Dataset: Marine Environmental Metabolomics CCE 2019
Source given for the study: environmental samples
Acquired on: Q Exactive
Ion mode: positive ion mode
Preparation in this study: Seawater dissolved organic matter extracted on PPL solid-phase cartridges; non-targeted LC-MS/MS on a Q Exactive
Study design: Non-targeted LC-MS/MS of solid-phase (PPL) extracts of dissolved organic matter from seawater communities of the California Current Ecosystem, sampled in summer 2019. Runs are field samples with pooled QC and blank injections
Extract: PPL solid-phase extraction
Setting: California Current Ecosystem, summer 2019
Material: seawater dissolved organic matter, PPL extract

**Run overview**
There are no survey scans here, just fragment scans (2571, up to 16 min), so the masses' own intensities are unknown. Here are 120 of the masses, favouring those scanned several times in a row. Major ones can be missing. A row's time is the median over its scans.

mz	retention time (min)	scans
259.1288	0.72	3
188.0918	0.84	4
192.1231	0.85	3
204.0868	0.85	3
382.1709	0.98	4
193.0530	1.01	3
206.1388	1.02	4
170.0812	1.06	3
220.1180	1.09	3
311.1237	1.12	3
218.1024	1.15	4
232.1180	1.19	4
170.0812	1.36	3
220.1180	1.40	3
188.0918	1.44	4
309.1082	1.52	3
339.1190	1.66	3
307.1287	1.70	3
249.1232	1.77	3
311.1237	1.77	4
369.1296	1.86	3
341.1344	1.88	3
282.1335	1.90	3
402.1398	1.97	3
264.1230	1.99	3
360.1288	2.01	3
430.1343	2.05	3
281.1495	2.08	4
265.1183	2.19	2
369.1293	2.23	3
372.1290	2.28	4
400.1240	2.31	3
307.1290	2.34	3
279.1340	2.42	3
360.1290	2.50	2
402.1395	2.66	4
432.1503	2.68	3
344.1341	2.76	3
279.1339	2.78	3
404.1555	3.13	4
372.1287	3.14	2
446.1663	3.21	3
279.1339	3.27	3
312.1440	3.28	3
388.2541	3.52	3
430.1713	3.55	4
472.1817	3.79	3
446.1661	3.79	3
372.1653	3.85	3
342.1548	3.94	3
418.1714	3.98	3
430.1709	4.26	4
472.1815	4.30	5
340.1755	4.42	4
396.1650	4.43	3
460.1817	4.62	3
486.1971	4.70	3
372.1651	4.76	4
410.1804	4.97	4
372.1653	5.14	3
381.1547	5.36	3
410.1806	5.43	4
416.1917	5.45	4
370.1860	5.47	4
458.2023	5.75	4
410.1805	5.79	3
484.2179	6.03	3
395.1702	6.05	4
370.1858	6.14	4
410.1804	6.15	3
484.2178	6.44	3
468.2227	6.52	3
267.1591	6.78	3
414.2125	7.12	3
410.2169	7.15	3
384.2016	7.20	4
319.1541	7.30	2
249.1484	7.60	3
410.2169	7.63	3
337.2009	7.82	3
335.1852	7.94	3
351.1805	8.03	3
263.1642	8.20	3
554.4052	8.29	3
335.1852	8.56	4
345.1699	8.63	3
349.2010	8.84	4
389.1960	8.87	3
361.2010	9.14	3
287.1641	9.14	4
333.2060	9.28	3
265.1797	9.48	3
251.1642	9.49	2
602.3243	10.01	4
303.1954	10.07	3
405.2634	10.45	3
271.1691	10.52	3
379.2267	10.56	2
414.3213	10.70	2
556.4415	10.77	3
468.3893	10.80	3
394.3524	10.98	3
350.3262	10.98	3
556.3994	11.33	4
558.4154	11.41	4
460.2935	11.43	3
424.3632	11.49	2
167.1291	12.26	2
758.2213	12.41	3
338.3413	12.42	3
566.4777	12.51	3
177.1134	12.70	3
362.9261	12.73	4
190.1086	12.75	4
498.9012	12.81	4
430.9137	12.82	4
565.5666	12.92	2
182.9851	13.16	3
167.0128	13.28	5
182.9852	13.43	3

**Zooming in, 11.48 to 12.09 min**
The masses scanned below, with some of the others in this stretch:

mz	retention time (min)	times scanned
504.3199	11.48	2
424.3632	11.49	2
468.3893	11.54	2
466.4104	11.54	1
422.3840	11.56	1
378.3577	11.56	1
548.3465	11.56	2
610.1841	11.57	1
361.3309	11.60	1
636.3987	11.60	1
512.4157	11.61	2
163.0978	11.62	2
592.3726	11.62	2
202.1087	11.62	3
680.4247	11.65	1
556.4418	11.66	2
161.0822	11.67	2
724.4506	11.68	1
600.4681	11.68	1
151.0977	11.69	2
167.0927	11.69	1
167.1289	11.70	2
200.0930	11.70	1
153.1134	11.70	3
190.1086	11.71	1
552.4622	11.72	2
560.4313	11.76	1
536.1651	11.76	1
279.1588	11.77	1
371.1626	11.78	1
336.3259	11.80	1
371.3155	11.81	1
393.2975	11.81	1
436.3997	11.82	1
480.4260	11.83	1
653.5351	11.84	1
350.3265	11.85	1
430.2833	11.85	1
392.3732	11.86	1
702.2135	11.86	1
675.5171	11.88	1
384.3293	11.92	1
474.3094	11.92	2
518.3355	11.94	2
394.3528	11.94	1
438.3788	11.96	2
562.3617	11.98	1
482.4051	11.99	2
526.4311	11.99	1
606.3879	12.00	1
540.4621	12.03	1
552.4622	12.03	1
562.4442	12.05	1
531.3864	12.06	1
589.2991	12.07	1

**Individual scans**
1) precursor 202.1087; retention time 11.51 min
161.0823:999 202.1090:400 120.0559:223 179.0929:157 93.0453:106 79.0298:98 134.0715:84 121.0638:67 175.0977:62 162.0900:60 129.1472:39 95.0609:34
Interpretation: The ion is C10H12N5+. Estimated probability 0.99.
Annotated peaks:
- 79.0298: C4H3N2+ (C6H9N3 lost)
- 93.0453: C5H5N2+ (C5H7N3 lost)
- 120.0559: C6H6N3+ (C4H6N2 lost)
- 134.0715: C7H8N3+ (C3H4N2 lost)
- 161.0823: C8H9N4+ (C2H3N lost)
- 175.0977: C9H11N4+ (HCN lost)
- 202.1090: precursor

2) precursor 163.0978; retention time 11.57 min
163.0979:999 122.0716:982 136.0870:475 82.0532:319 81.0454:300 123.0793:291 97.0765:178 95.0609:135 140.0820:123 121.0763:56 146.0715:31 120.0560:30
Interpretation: The ion is C8H11N4+. Estimated probability 1.00.
Annotated peaks:
- 81.0454: C4H5N2+ (C4H6N2 lost)
- 95.0609: C5H7N2+ (C3H4N2 lost)
- 97.0765: C5H9N2+ (C3H2N2 lost)
- 121.0763: C7H9N2+ (CH2N2 lost)
- 122.0716: C6H8N3+ (C2H3N lost)
- 123.0793: C6H9N3+•
- 136.0870: C7H10N3+ (HCN lost)
- 163.0979: precursor

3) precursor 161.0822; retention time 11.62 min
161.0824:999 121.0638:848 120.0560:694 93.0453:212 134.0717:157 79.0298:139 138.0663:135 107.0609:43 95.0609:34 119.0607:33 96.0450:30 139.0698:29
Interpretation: The ion is C8H9N4+. Estimated probability 1.00.
Annotated peaks:
- 79.0298: C4H3N2+ (C4H6N2 lost)
- 93.0453: C5H5N2+ (C3H4N2 lost)
- 107.0609: C6H7N2+ (C2H2N2 lost)
- 120.0560: C6H6N3+ (C2H3N lost)
- 121.0638: C6H7N3+•
- 134.0717: C7H8N3+ (HCN lost)
- 161.0824: precursor

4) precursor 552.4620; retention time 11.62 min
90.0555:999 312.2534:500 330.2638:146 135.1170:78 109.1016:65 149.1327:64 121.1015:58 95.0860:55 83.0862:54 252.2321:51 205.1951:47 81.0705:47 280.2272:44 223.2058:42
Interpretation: The ion is C33H62NO5+. Estimated probability 1.00. Likely class: Carboxylic acids and derivatives.
Annotated peaks:
- 81.0705: C6H9+
- 83.0862: C6H11+
- 90.0555: C3H8NO2+
- 95.0860: C7H11+
- 109.1016: C8H13+
- 121.1015: C9H13+
- 135.1170: C10H15+
- 149.1327: C11H17+
- 205.1951: C15H25+
- 223.2058: C15H27O+
- 252.2321: C16H30NO+
- 280.2272: C17H30NO2+
- 312.2534: C18H34NO3+
- 330.2638: C18H36NO4+

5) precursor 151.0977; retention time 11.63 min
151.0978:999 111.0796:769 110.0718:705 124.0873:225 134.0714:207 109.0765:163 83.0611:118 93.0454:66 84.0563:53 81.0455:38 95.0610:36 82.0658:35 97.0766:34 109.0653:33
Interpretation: The ion is C7H11N4+. Estimated probability 0.99.
Annotated peaks:
- 81.0455: C4H5N2+ (C3H6N2 lost)
- 82.0658: C5H8N+ (C2H3N3 lost)
- 83.0611: C4H7N2+ (C3H4N2 lost)
- 84.0563: C3H6N3+ (C4H5N lost)
- 93.0454: C5H5N2+ (C2H6N2 lost)
- 95.0610: C5H7N2+ (C2H4N2 lost)
- 97.0766: C5H9N2+ (C2H2N2 lost)
- 109.0765: C6H9N2+ (CH2N2 lost)
- 110.0718: C5H8N3+ (C2H3N lost)
- 124.0873: C6H10N3+ (HCN lost)
- 134.0714: C7H8N3+ (NH3 lost)
- 151.0978: precursor

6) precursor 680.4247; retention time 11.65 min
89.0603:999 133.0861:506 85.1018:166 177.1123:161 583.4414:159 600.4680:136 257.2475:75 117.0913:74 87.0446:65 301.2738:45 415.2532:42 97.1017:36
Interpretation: Tentatively CCCCCCCCCCCCOCCOCCOCCOCCOCCOCCOCCOCCOCCOS(=O)(=O)O or a related isomer (C30H62O13S, [M+NH4]+). Estimated probability 0.55. Likely class: Organic sulfuric acids and derivatives.
Annotated peaks:
- 85.1018: C6H13+
- 87.0446: C4H7O2+
- 89.0603: C4H9O2+
- 117.0913: C6H13O2+
- 177.1123: C8H17O4+
- 257.2475: C16H33O2+
- 301.2738: C18H37O3+
- 583.4414: C30H63O10+ (H3NO3S lost)

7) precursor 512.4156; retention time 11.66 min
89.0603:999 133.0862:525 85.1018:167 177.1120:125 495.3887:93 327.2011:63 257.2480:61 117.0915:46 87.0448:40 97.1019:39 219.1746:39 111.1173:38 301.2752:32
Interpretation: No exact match. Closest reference: Polidocanol, CCCCCCCCCCCCOCCOCCOCCOCCOCCOCCOCCOCCOCCO ([M+NH4]+ 600.4681), shifted by -88.0524 (-C4H8O2). Formula C26H54O8, [M+NH4]+. The scaffold is a hypothesis.
Annotated peaks:
- 85.1018: C6H13+
- 87.0448: C4H7O2+
- 89.0603: C4H9O2+
- 97.1019: C7H13+
- 111.1173: C8H15+
- 117.0915: C6H13O2+
- 177.1120: C8H17O4+
- 257.2480: C16H33O2+
- 327.2011: C14H31O8+ (C12H27N lost)

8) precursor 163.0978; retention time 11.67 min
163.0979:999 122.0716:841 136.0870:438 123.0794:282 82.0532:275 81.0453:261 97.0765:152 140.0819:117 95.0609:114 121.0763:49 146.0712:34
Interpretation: The ion is C8H11N4+. Estimated probability 1.00.
Annotated peaks:
- 81.0453: C4H5N2+ (C4H6N2 lost)
- 95.0609: C5H7N2+ (C3H4N2 lost)
- 97.0765: C5H9N2+ (C3H2N2 lost)
- 121.0763: C7H9N2+ (CH2N2 lost)
- 122.0716: C6H8N3+ (C2H3N lost)
- 123.0794: C6H9N3+•
- 136.0870: C7H10N3+ (HCN lost)
- 146.0712: C8H8N3+ (NH3 lost)
- 163.0979: precursor

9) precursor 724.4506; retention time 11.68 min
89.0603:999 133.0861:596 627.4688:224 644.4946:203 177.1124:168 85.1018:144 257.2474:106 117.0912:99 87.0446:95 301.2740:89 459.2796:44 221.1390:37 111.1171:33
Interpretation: Tentatively CCCCCCCCCCCCOCCOCCOCCOCCOCCOCCOCCOCCOCCOCCOS(=O)(=O)O or a related isomer (C32H66O14S, [M+NH4]+). Estimated probability 0.66. Likely class: Organic sulfuric acids and derivatives.
Annotated peaks:
- 85.1018: C6H13+
- 87.0446: C4H7O2+
- 89.0603: C4H9O2+
- 117.0912: C6H13O2+
- 177.1124: C8H17O4+
- 257.2474: C16H33O2+
- 301.2740: C18H37O3+
- 459.2796: C20H43O11+
- 627.4688: C32H67O11+ (H3NO3S lost)

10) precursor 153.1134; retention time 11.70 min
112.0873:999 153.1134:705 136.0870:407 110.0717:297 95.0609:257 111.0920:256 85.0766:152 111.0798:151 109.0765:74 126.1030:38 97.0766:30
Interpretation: The ion is C7H13N4+. Estimated probability 1.00.
Annotated peaks:
- 85.0766: C4H9N2+ (C3H4N2 lost)
- 95.0609: C5H7N2+ (C2H6N2 lost)
- 109.0765: C6H9N2+ (CH4N2 lost)
- 110.0717: C5H8N3+ (C2H5N lost)
- 111.0920: C6H11N2+ (CH2N2 lost)
- 112.0873: C5H10N3+ (C2H3N lost)
- 136.0870: C7H10N3+ (NH3 lost)
- 153.1134: precursor

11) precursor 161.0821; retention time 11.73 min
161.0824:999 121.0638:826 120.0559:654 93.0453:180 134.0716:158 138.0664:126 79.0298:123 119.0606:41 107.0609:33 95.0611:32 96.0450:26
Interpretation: The ion is C8H9N4+. Estimated probability 1.00.
Annotated peaks:
- 79.0298: C4H3N2+ (C4H6N2 lost)
- 93.0453: C5H5N2+ (C3H4N2 lost)
- 107.0609: C6H7N2+ (C2H2N2 lost)
- 119.0606: C7H7N2+ (CH2N2 lost)
- 120.0559: C6H6N3+ (C2H3N lost)
- 121.0638: C6H7N3+•
- 134.0716: C7H8N3+ (HCN lost)
- 161.0824: precursor

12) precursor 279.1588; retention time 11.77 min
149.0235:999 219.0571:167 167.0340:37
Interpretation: C16H23O4+; most likely C16H22O4 as [M+H]+. No structure assigned. Estimated probability 0.83. Likely class: Benzene and substituted derivatives.
Ranked candidates for C16H22O4 [M+H]+:
- Diisobutyl phthalate, CC(C)COC(=O)c1ccccc1C(=O)OCC(C)C, p=0.26
- Dibutyl phthalate, CCCCOC(=O)c1ccccc1C(=O)OCCCC, p=0.06
- Octyl hydrogen phthalate, CCCCCCCCOC(=O)c1ccccc1C(=O)O, p=0.04
- not listed, p=0.64
Annotated peaks:
- 149.0235: C8H5O3+ (C8H18O lost)

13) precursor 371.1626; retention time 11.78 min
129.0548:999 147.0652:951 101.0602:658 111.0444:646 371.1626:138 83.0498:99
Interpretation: Likely siloxane background ion. A better scan would help confirm this. Estimated probability 0.93.

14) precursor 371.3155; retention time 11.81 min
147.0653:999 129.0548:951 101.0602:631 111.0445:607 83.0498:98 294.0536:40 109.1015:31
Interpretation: Level 3: C22H42O4 | [M+H]+ | Di(2-ethylhexyl) adipate or isomer | CCCCC(CC)COC(=O)CCCCC(=O)OCC(CC)CCCC. Compound class: Lipids and lipid-like molecules / Fatty Acyls.
Annotated peaks:
- 83.0498: C5H7O+
- 101.0602: C5H9O2+
- 111.0445: C6H7O2+
- 129.0548: C6H9O3+
- 147.0653: C6H11O4+

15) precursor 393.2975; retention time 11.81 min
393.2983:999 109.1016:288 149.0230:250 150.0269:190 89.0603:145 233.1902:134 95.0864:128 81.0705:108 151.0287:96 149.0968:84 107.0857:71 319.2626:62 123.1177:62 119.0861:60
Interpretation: Comes out with scan 14, and together they fit one molecule, C22H42O4, as [M+H]+ there and [M+Na]+ here. So this ion is probably C22H42NaO4+.
Annotated peaks:
- 81.0705: C6H9+
- 95.0864: C7H11+
- 107.0857: C8H11+
- 109.1016: C8H13+
- 119.0861: C9H11+
- 123.1177: C9H15+
- 149.0968: C10H13O+
- 319.2626: C19H36NaO2+ (C3H6O2 lost)
- 393.2983: precursor

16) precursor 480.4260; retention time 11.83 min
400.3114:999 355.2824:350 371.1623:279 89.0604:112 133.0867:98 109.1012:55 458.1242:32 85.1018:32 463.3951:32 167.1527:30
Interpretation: The ion is C26H58NO6+. A better scan would help confirm this. Much of the strong signal is not assigned to this ion.

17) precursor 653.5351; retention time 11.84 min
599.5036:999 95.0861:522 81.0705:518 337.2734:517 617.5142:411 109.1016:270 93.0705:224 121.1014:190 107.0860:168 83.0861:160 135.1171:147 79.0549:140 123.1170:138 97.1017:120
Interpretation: Best ion formula, uncertain: C39H73O7+.
Annotated peaks:
- 79.0549: C6H7+
- 81.0705: C6H9+
- 83.0861: C6H11+
- 93.0705: C7H9+
- 95.0861: C7H11+
- 97.1017: C7H13+
- 107.0860: C8H11+
- 109.1016: C8H13+
- 121.1014: C9H13+
- 123.1170: C9H15+
- 135.1171: C10H15+
- 599.5036: C39H67O4+ (3 H2O lost)
- 617.5142: C39H69O5+ (2 H2O lost)

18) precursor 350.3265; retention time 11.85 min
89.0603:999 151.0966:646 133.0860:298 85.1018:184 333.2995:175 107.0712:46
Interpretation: Tentatively 2-[2-(2-tridecoxyethoxy)ethoxy]ethanol, CCCCCCCCCCCCCOCCOCCOCCO or a related isomer (C19H40O4, [M+NH4]+). Estimated probability 0.52. Likely class: Organooxygen compounds.
Ranked candidates for C19H40O4 [M+NH4]+:
- 2-[2-(2-tridecoxyethoxy)ethoxy]ethanol, CCCCCCCCCCCCCOCCOCCOCCO, p=0.34
- 2-[2-[2-(11-methyldodecoxy)ethoxy]ethoxy]ethanol, CC(C)CCCCCCCCCCOCCOCCOCCO, p=0.07
- not listed, p=0.59
Annotated peaks:
- 85.1018: C6H13+
- 107.0712: C4H11O3+
- 151.0966: C6H15O4+ (C13H29N lost)

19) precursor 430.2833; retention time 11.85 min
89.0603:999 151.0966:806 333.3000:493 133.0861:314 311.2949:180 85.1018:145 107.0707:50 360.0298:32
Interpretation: Likely 2-[2-(2-tridecoxyethoxy)ethoxy]ethyl hydrogen sulfate, CCCCCCCCCCCCCOCCOCCOCCOS(=O)(=O)O or a close isomer (C19H40O7S, [M+NH4]+). Estimated probability 0.73. Likely class: Organic sulfuric acids and derivatives.
Annotated peaks:
- 85.1018: C6H13+
- 89.0603: C4H9O2+
- 107.0707: C4H11O3+
- 151.0966: C6H15O4+
- 333.3000: C19H41O4+ (H3NO3S lost)

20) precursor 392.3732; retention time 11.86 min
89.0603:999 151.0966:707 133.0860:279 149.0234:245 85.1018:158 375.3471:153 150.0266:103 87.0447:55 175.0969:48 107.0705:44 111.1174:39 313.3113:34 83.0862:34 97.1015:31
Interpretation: Likely 2-[2-(2-hexadecoxyethoxy)ethoxy]ethanol, CCCCCCCCCCCCCCCCOCCOCCOCCO or a close isomer (C22H46O4, [M+NH4]+). Estimated probability 0.70. Likely class: Organooxygen compounds.
Annotated peaks:
- 85.1018: C6H13+
- 87.0447: C4H7O2+
- 107.0705: C4H11O3+
- 151.0966: C6H15O4+
- 375.3471: C22H47O4+ (NH3 lost)

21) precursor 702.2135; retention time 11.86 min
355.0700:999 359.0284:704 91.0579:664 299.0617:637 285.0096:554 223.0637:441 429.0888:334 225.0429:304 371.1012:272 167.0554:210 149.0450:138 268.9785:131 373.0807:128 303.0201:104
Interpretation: Likely siloxane background ion. Estimated probability 0.95.

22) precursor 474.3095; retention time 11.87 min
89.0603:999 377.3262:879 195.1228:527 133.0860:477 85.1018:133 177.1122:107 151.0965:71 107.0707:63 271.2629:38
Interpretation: Tentatively CCCCCCCCCCCCCOCCOCCOCCOCCOS(=O)(=O)O or a related isomer (C21H44O8S, [M+NH4]+). Estimated probability 0.63. Likely class: Organic sulfuric acids and derivatives.
Annotated peaks:
- 85.1018: C6H13+
- 89.0603: C4H9O2+
- 107.0707: C4H11O3+
- 151.0965: C6H15O4+
- 177.1122: C8H17O4+
- 195.1228: C8H19O5+
- 377.3262: C21H45O5+ (H3NO3S lost)

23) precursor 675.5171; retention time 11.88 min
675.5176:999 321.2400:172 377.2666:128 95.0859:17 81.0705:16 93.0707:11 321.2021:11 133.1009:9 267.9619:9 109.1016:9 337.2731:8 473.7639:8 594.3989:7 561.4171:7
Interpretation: Best ion formula, uncertain: C39H72NaO7+.
Annotated peaks:
- 81.0705: C6H9+
- 93.0707: C7H9+
- 95.0859: C7H11+
- 109.1016: C8H13+
- 321.2400: C18H34NaO3+
- 337.2731: C19H38NaO3+
- 377.2666: C21H38NaO4+
- 675.5176: precursor

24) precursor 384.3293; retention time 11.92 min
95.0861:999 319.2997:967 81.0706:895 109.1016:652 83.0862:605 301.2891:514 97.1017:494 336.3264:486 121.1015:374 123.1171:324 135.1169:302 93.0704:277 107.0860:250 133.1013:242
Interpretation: C23H46NOS+; most likely C23H45NOS as [M+H]+. No structure assigned. Estimated probability 0.85.
Annotated peaks:
- 81.0706: C6H9+
- 83.0862: C6H11+
- 93.0704: C7H9+
- 95.0861: C7H11+
- 97.1017: C7H13+
- 107.0860: C8H11+
- 109.1016: C8H13+
- 121.1015: C9H13+
- 123.1171: C9H15+
- 135.1169: C10H15+
- 301.2891: C22H37+
- 319.2997: C22H39O+
- 336.3264: C22H42NO+ (CH4S lost)

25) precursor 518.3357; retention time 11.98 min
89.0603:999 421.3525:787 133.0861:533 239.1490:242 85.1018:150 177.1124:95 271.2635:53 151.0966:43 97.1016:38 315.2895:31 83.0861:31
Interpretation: Likely CCCCCCCCCCCCCOCCOCCOCCOCCOCCOS(=O)(=O)O or a close isomer (C23H48O9S, [M+NH4]+). Estimated probability 0.70. Likely class: Organic sulfuric acids and derivatives.
Annotated peaks:
- 85.1018: C6H13+
- 89.0603: C4H9O2+
- 151.0966: C6H15O4+
- 177.1124: C8H17O4+
- 239.1490: C10H23O6+
- 271.2635: C17H35O2+
- 421.3525: C23H49O6+ (H3NO3S lost)

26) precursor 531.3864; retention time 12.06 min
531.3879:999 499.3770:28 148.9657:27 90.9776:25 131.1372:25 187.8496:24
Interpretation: The ion is C27H56NaO8+. Another ion of the same compound would help confirm this.

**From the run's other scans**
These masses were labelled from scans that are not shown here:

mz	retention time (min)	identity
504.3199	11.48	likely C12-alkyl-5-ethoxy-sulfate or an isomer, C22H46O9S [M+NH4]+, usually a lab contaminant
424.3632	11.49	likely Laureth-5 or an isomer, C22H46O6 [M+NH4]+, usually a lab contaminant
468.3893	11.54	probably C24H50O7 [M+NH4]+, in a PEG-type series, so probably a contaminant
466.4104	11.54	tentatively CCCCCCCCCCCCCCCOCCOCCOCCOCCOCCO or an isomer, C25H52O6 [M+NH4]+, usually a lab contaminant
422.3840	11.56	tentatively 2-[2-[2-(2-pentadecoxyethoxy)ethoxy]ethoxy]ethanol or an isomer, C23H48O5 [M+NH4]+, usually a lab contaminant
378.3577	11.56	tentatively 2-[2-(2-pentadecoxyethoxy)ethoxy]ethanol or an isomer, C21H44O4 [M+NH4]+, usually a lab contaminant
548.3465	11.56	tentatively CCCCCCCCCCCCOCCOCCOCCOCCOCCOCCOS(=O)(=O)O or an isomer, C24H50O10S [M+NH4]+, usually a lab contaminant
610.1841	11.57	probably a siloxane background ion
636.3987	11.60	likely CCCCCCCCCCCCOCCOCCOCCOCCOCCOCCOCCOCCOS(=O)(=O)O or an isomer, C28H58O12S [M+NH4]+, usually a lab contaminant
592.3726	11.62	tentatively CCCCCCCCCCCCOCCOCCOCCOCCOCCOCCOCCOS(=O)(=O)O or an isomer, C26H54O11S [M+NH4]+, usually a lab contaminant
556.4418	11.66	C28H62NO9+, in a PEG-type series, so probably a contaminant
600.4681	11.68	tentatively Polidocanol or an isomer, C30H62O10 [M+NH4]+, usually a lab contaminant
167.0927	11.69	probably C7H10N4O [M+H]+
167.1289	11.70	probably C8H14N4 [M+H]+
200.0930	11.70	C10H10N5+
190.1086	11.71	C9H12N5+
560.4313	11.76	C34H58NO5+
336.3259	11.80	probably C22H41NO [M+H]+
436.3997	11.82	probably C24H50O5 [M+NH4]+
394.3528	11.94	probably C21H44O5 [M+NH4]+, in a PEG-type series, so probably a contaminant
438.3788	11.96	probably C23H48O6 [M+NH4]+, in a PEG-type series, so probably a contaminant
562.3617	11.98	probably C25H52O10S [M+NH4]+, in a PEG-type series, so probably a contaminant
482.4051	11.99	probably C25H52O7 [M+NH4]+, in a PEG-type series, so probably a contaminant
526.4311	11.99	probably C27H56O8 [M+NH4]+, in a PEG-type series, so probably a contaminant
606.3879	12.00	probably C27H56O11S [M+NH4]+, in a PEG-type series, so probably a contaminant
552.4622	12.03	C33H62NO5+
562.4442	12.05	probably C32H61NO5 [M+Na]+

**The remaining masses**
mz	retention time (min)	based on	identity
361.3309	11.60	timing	probably [M+H]+ of the molecule that gives 378.3577 (tentatively 2-[2-(2-pentadecoxyethoxy)ethoxy]ethanol or an isomer), usually a lab contaminant
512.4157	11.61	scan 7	probably C26H54O8 [M+NH4]+, in a PEG-type series, so probably a contaminant
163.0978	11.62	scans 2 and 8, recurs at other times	C8H11N4+ (perhaps background, or a peak's tail)
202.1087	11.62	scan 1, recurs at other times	C10H12N5+ (perhaps background, or a peak's tail)
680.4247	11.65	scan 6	tentatively CCCCCCCCCCCCOCCOCCOCCOCCOCCOCCOCCOCCOCCOS(=O)(=O)O or an isomer, C30H62O13S [M+NH4]+, usually a lab contaminant
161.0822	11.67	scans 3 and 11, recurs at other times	C8H9N4+ (perhaps background, or a peak's tail)
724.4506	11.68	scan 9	tentatively CCCCCCCCCCCCOCCOCCOCCOCCOCCOCCOCCOCCOCCOCCOS(=O)(=O)O or an isomer, C32H66O14S [M+NH4]+, usually a lab contaminant
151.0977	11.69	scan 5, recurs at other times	C7H11N4+ (perhaps background, or a peak's tail)
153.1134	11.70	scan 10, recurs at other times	C7H13N4+ (perhaps background, or a peak's tail)
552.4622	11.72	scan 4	C33H62NO5+
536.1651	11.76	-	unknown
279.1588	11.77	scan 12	probably C16H22O4 [M+H]+
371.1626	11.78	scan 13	probably a siloxane background ion
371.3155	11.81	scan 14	tentatively Di(2-ethylhexyl) adipate or an isomer, C22H42O4 [M+H]+, usually a lab contaminant
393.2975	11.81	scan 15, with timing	probably [M+Na]+ of the molecule that gives 371.3155 (tentatively Di(2-ethylhexyl) adipate or an isomer), usually a lab contaminant
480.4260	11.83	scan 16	probably C26H58NO6+ (the spectrum may be mixed)
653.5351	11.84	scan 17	tentatively C39H73O7+
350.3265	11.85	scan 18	tentatively 2-[2-(2-tridecoxyethoxy)ethoxy]ethanol or an isomer, C19H40O4 [M+NH4]+, usually a lab contaminant
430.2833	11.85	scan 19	likely 2-[2-(2-tridecoxyethoxy)ethoxy]ethyl hydrogen sulfate or an isomer, C19H40O7S [M+NH4]+, usually a lab contaminant
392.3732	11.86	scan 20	likely 2-[2-(2-hexadecoxyethoxy)ethoxy]ethanol or an isomer, C22H46O4 [M+NH4]+, usually a lab contaminant
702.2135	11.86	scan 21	probably a siloxane background ion
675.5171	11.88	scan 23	tentatively C39H72NaO7+
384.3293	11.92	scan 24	probably C23H45NOS [M+H]+
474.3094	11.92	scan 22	tentatively CCCCCCCCCCCCCOCCOCCOCCOCCOS(=O)(=O)O or an isomer, C21H44O8S [M+NH4]+, usually a lab contaminant
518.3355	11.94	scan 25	likely CCCCCCCCCCCCCOCCOCCOCCOCCOCCOS(=O)(=O)O or an isomer, C23H48O9S [M+NH4]+, usually a lab contaminant
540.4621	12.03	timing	probably [M+H]+ of the molecule that gives 562.4442 (C32H61NO5)
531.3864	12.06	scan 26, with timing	probably [M+Na]+ of the molecule that gives 526.4311 (C27H56O8), in a PEG-type series, so probably a contaminant
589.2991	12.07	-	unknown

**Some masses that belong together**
- At 11.56 min, 2 masses probably come from one molecule, tentatively 2-[2-(2-pentadecoxyethoxy)ethoxy]ethanol or an isomer (C21H44O4), usually a lab contaminant: 378.3577 [M+NH4]+ and 361.3309 [M+H]+.
- At 11.81 min, 2 masses probably come from one molecule, tentatively Di(2-ethylhexyl) adipate or an isomer (C22H42O4), usually a lab contaminant: 371.3155 [M+H]+ and 393.2975 [M+Na]+.
- At 11.99 min, 2 masses probably come from one molecule, C27H56O8, in a PEG-type series, so probably a contaminant: 526.4311 [M+NH4]+ and 531.3864 [M+Na]+.
- At 12.05 min, 2 masses probably come from one molecule, C32H61NO5: 562.4442 [M+Na]+ and 540.4621 [M+H]+.